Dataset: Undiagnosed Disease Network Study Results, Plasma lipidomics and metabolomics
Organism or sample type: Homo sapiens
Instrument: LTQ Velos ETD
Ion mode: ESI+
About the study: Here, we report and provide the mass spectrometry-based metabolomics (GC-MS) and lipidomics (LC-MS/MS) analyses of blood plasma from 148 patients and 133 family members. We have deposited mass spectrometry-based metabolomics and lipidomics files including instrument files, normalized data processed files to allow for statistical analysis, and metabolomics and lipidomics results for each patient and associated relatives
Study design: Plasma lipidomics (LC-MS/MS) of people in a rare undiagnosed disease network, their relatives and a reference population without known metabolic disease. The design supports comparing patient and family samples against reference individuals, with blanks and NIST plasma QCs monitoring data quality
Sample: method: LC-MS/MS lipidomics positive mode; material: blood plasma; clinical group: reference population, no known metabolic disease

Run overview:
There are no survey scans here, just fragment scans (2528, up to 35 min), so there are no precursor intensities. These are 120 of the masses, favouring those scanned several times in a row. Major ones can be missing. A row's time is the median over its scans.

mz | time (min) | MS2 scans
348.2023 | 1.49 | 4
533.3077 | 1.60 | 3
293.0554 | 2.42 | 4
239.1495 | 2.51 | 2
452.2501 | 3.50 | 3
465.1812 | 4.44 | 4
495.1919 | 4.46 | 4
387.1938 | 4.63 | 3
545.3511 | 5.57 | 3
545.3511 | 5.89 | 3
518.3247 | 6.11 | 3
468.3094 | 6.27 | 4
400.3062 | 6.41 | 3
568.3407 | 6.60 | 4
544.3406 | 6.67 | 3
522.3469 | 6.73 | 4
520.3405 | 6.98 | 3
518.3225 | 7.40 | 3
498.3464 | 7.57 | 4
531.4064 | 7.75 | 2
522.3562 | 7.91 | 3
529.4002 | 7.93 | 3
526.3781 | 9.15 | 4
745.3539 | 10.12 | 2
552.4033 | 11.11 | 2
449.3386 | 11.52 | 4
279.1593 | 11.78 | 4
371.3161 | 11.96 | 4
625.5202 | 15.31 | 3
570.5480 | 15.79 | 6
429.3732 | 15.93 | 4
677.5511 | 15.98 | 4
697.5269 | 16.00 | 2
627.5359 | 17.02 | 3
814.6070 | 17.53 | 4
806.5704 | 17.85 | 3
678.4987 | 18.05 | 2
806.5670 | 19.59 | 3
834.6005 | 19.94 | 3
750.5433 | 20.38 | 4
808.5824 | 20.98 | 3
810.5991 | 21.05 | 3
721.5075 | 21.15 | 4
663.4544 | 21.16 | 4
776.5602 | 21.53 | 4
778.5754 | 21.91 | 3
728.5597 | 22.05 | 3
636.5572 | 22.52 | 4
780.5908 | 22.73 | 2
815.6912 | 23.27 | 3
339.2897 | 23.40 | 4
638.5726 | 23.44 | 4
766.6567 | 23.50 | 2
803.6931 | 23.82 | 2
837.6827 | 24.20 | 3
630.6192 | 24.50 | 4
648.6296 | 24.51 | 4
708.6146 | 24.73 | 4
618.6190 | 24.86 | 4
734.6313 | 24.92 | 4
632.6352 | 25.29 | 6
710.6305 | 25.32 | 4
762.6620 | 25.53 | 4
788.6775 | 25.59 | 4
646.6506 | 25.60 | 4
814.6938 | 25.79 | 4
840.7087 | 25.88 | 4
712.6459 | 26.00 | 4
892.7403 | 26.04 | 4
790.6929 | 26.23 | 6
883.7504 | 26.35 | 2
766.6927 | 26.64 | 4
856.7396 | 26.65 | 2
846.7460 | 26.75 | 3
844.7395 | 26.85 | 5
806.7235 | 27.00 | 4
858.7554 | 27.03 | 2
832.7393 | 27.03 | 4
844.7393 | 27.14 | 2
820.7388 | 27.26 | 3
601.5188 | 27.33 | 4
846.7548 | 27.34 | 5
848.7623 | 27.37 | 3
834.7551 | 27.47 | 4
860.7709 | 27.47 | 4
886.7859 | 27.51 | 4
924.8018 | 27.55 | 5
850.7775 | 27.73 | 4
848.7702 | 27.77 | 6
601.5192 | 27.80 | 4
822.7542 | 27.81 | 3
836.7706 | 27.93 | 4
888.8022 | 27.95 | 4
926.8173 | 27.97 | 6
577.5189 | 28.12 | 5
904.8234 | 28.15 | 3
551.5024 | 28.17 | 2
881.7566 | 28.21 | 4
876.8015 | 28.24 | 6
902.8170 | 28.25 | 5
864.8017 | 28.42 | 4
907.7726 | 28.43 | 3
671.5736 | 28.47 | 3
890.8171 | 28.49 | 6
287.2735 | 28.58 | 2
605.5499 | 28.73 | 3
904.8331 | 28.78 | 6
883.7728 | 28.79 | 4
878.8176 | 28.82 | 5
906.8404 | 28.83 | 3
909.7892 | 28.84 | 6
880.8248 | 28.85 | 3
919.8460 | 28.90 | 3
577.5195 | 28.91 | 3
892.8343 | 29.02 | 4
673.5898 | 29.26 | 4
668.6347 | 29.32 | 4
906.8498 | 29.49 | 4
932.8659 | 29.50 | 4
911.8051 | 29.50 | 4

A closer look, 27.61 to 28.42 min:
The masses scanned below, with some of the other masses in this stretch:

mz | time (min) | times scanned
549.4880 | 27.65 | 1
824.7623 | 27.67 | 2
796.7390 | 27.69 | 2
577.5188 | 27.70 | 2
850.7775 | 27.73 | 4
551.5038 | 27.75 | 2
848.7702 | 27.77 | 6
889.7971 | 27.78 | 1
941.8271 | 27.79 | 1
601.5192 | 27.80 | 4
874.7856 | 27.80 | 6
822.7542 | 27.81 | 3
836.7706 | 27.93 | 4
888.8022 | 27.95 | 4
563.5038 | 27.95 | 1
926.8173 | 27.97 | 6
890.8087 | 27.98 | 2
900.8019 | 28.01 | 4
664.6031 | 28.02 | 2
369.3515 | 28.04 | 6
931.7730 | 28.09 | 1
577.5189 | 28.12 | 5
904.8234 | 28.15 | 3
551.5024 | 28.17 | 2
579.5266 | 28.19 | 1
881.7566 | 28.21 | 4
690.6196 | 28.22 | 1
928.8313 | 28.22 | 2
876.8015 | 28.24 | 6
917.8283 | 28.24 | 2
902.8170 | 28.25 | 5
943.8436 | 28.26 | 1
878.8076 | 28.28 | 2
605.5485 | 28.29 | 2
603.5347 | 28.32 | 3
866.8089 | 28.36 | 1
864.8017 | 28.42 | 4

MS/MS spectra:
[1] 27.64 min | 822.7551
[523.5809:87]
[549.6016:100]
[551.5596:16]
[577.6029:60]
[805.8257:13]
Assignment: The ion is C51H100NO6+. This scan alone may not settle the call.

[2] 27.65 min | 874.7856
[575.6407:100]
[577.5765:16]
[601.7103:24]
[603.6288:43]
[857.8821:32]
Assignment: Tentative composition C55H104NO6+. This scan alone may not settle the call.

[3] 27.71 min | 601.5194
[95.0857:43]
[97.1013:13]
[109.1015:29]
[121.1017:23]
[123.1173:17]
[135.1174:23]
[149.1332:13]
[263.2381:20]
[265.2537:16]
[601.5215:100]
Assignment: Tentative composition C39H69O4+.
Peak formulas, by exact mass:
- 601.5215 precursor
- 265.2537 C18H33O+
- 263.2381 C18H31O+
- 149.1332 C11H17+
- 135.1174 C10H15+
- 123.1173 C9H15+
- 121.1017 C9H13+
- 109.1015 C8H13+
- 97.1013 C7H13+
- 95.0857 C7H11+

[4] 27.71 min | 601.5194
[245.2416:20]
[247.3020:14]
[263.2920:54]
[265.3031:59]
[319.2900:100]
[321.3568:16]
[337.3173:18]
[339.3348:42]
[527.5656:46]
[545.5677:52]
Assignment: Tentative composition C39H69O4+. This scan alone may not settle the call.

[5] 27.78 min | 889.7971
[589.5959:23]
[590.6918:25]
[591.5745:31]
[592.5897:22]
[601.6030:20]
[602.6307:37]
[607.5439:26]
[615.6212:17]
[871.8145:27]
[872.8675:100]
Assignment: Tentative composition C55H105N2O6+. Another ion of the same compound would help confirm this.

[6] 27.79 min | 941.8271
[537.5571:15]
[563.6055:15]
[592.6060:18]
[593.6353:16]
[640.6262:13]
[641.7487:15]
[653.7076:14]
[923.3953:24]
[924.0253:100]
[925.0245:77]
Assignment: Tentative composition C59H109N2O6+. Another ion of the same compound would help confirm this.

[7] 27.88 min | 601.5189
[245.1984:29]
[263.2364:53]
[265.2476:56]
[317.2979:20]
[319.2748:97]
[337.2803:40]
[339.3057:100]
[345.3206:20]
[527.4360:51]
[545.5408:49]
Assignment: Tentative composition C39H69O4+.

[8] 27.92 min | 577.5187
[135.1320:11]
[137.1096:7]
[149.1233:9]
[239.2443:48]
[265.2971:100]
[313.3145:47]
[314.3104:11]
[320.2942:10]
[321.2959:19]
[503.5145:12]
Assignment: The ion is C37H69O4+. This scan alone may not settle the call.

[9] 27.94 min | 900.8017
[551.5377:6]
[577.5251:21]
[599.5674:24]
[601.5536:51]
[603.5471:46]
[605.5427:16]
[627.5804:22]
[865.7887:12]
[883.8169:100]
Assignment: Tentative composition C57H106NO6+.

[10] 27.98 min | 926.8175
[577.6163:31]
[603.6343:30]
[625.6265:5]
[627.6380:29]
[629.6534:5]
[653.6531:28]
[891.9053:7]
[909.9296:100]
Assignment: Tentative composition C59H108NO6+.

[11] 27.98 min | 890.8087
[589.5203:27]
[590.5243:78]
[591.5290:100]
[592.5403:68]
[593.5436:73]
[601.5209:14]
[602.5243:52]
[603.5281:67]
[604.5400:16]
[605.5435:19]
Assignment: Tentative composition C56H106NO6+. The selected precursor is its M+2 isotope peak.

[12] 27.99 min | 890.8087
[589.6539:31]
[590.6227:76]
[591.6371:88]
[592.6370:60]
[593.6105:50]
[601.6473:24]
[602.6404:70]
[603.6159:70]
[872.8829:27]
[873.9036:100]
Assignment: Tentative composition C56H106NO6+. The selected precursor is its M+2 isotope peak.

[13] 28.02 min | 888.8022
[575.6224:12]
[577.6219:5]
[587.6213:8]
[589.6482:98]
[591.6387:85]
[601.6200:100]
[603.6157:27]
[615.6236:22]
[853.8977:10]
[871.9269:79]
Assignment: Tentative composition C56H106NO6+.

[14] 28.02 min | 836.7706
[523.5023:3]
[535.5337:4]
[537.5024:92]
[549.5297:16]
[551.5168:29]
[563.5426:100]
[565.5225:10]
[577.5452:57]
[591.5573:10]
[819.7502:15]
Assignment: Tentative composition C52H102NO6+.
Peak formulas, by exact mass:
- 565.5225 C36H69O4+
- 563.5426 C37H71O3+

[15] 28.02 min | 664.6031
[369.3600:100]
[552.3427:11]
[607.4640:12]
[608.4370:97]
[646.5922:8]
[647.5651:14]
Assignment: Tentative composition C45H78NO2+.

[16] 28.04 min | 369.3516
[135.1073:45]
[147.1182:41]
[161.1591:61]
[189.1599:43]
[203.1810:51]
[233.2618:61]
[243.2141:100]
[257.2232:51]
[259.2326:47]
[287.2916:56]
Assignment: Tentative composition C27H45+. This scan alone may not settle the call. Much of the strong signal is not assigned to this ion.

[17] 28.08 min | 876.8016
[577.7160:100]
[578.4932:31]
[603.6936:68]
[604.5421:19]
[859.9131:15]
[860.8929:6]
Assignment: Tentative composition C55H106NO6+.

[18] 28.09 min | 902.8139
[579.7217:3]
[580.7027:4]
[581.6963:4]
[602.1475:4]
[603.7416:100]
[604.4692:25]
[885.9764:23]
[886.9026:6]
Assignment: Tentative composition C57H108NO6+. This scan alone may not settle the call.

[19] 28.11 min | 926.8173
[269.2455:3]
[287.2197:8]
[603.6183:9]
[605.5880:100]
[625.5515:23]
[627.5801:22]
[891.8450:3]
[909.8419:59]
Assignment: The ion is C59H108NO6+. Likely class: Glycerolipids. This scan alone may not settle the call.
Peak formulas, by exact mass:
- 605.5880 C40H77O3+

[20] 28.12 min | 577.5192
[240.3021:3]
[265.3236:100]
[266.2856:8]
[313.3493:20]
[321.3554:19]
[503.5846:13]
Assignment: The ion is C37H69O4+. This scan alone may not settle the call.

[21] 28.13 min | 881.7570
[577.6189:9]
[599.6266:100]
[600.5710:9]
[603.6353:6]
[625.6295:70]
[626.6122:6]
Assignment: The ion is C55H102NaO6+. This scan alone may not settle the call.

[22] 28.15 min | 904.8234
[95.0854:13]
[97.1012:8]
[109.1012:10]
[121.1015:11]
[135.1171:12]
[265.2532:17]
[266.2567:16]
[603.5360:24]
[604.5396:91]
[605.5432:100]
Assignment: The ion is C57H108NO6+. The selected precursor is its M+2 isotope peak.

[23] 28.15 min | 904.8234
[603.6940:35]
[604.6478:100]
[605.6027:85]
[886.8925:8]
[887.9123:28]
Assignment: Tentative composition C57H108NO6+. The selected precursor is its M+2 isotope peak.

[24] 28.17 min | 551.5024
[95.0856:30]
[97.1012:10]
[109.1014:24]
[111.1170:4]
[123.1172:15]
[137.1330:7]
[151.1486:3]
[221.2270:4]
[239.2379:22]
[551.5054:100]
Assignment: The ion is C35H67O4+.
Peak formulas, by exact mass:
- 551.5054 precursor
- 239.2379 C16H31O+
- 221.2270 C16H29+
- 151.1486 C11H19+
- 137.1330 C10H17+
- 123.1172 C9H15+
- 111.1170 C8H15+
- 109.1014 C8H13+
- 97.1012 C7H13+
- 95.0856 C7H11+

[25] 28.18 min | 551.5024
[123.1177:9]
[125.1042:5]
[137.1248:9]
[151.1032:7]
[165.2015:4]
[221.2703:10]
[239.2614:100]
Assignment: The ion is C35H67O4+. This scan alone may not settle the call.

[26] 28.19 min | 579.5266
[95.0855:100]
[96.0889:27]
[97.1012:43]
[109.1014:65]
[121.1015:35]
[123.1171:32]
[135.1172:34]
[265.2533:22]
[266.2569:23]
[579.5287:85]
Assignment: By mass alone: 135.1172 C10H15+, 123.1171 C9H15+, 121.1015 C9H13+, 109.1014 C8H13+, 97.1012 C7H13+, 95.0855 C7H11+. No confident formula. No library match.

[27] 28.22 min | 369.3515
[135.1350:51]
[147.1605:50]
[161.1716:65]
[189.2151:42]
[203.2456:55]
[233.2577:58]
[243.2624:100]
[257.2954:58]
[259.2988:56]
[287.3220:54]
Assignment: The ion is C27H45+. This scan alone may not settle the call. Much of the strong signal is not assigned to this ion.

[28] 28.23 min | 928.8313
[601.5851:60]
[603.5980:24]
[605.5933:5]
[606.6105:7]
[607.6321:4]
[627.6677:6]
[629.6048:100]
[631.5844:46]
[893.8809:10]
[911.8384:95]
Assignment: The ion is C59H110NO6+. This scan alone may not settle the call.

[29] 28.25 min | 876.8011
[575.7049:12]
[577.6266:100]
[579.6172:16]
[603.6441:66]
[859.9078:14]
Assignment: Tentative composition C55H106NO6+.

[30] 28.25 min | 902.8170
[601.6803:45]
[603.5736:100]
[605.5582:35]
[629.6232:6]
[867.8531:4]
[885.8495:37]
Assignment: Tentative composition C57H108NO6+. This scan alone may not settle the call.

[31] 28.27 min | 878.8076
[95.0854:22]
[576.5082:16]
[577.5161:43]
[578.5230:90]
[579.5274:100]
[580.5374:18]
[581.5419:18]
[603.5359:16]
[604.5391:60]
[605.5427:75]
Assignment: Tentative composition C55H106NO6+. The selected precursor is its M+2 isotope peak.

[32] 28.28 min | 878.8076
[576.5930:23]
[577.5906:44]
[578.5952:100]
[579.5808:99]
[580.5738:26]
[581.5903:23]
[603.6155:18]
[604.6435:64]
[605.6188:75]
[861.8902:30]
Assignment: Tentative composition C55H106NO6+. The selected precursor is its M+2 isotope peak.

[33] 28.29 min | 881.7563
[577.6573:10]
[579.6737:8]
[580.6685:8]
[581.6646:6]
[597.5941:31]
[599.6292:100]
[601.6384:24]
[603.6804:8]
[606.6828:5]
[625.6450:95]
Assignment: The ion is C55H102NaO6+. This scan alone may not settle the call.

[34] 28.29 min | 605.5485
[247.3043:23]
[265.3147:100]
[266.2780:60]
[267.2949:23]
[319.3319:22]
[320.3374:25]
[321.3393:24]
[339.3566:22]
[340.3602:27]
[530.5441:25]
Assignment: The ion is C39H73O4+. This scan alone may not settle the call.

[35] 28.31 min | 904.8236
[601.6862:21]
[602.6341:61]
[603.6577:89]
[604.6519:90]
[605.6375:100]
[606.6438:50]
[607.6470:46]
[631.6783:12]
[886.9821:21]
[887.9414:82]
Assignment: The ion is C57H108NO6+. The selected precursor is its M+2 isotope peak.

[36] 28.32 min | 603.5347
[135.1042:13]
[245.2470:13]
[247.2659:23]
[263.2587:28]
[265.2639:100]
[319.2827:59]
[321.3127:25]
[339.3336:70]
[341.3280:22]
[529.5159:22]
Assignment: Tentative composition C39H71O4+. This scan alone may not settle the call.

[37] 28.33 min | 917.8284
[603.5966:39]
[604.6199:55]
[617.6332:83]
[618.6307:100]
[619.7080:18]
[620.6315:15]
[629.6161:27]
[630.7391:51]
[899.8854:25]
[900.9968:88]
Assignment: Tentative composition C57H109N2O6+. Another ion of the same compound would help confirm this.

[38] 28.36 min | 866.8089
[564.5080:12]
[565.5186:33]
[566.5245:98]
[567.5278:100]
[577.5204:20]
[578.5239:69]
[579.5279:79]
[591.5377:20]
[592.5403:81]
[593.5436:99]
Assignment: Tentative composition C54H106NO6+. The selected precursor is its M+2 isotope peak.

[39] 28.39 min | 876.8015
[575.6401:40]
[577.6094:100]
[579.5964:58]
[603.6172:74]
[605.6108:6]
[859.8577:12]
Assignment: Tentative composition C55H106NO6+. This scan alone may not settle the call.

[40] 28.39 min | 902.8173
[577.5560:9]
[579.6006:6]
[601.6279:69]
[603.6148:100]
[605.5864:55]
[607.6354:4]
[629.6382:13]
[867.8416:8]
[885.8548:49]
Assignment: Tentative composition C57H108NO6+. This scan alone may not settle the call.

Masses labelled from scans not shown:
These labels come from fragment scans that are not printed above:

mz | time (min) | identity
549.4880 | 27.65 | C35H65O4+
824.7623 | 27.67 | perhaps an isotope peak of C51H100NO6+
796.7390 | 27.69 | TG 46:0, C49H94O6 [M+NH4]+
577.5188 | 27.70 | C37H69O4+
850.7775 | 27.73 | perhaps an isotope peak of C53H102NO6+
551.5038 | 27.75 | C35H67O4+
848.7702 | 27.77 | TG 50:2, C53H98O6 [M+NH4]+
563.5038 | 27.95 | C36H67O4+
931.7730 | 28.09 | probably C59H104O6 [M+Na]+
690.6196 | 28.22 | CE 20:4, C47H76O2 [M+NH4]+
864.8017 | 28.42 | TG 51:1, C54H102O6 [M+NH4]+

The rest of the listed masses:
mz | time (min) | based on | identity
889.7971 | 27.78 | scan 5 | tentatively C55H105N2O6+
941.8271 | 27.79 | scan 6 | tentatively C59H109N2O6+
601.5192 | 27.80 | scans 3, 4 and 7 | tentatively C39H69O4+
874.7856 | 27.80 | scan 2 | tentatively C55H104NO6+
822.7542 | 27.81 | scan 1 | probably C51H100NO6+
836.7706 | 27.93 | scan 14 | tentatively C52H102NO6+
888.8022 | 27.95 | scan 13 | tentatively C56H106NO6+
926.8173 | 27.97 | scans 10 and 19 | tentatively C59H108NO6+
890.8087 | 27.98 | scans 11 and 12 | perhaps an isotope peak of C56H106NO6+
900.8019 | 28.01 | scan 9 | tentatively C57H106NO6+
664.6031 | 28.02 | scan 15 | tentatively C45H78NO2+
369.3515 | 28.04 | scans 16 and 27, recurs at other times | tentatively C27H45+ (the spectrum may be mixed) (perhaps background, or a peak's tail)
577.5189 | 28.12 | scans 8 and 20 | probably C37H69O4+
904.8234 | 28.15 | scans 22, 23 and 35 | perhaps an isotope peak of C57H108NO6+
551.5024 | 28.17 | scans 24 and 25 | C35H67O4+
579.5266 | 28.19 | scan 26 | not assigned
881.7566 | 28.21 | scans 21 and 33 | probably C55H102NaO6+
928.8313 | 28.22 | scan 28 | probably C59H110NO6+
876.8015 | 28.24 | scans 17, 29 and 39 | tentatively C55H106NO6+
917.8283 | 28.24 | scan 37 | tentatively C57H109N2O6+
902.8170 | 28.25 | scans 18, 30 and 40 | tentatively C57H108NO6+
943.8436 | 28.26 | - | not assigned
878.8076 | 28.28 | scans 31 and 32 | perhaps an isotope peak of C55H106NO6+
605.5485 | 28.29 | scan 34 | probably C39H73O4+
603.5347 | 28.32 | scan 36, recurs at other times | tentatively C39H71O4+ (perhaps background, or a peak's tail)
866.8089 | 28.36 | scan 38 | perhaps an isotope peak of C54H106NO6+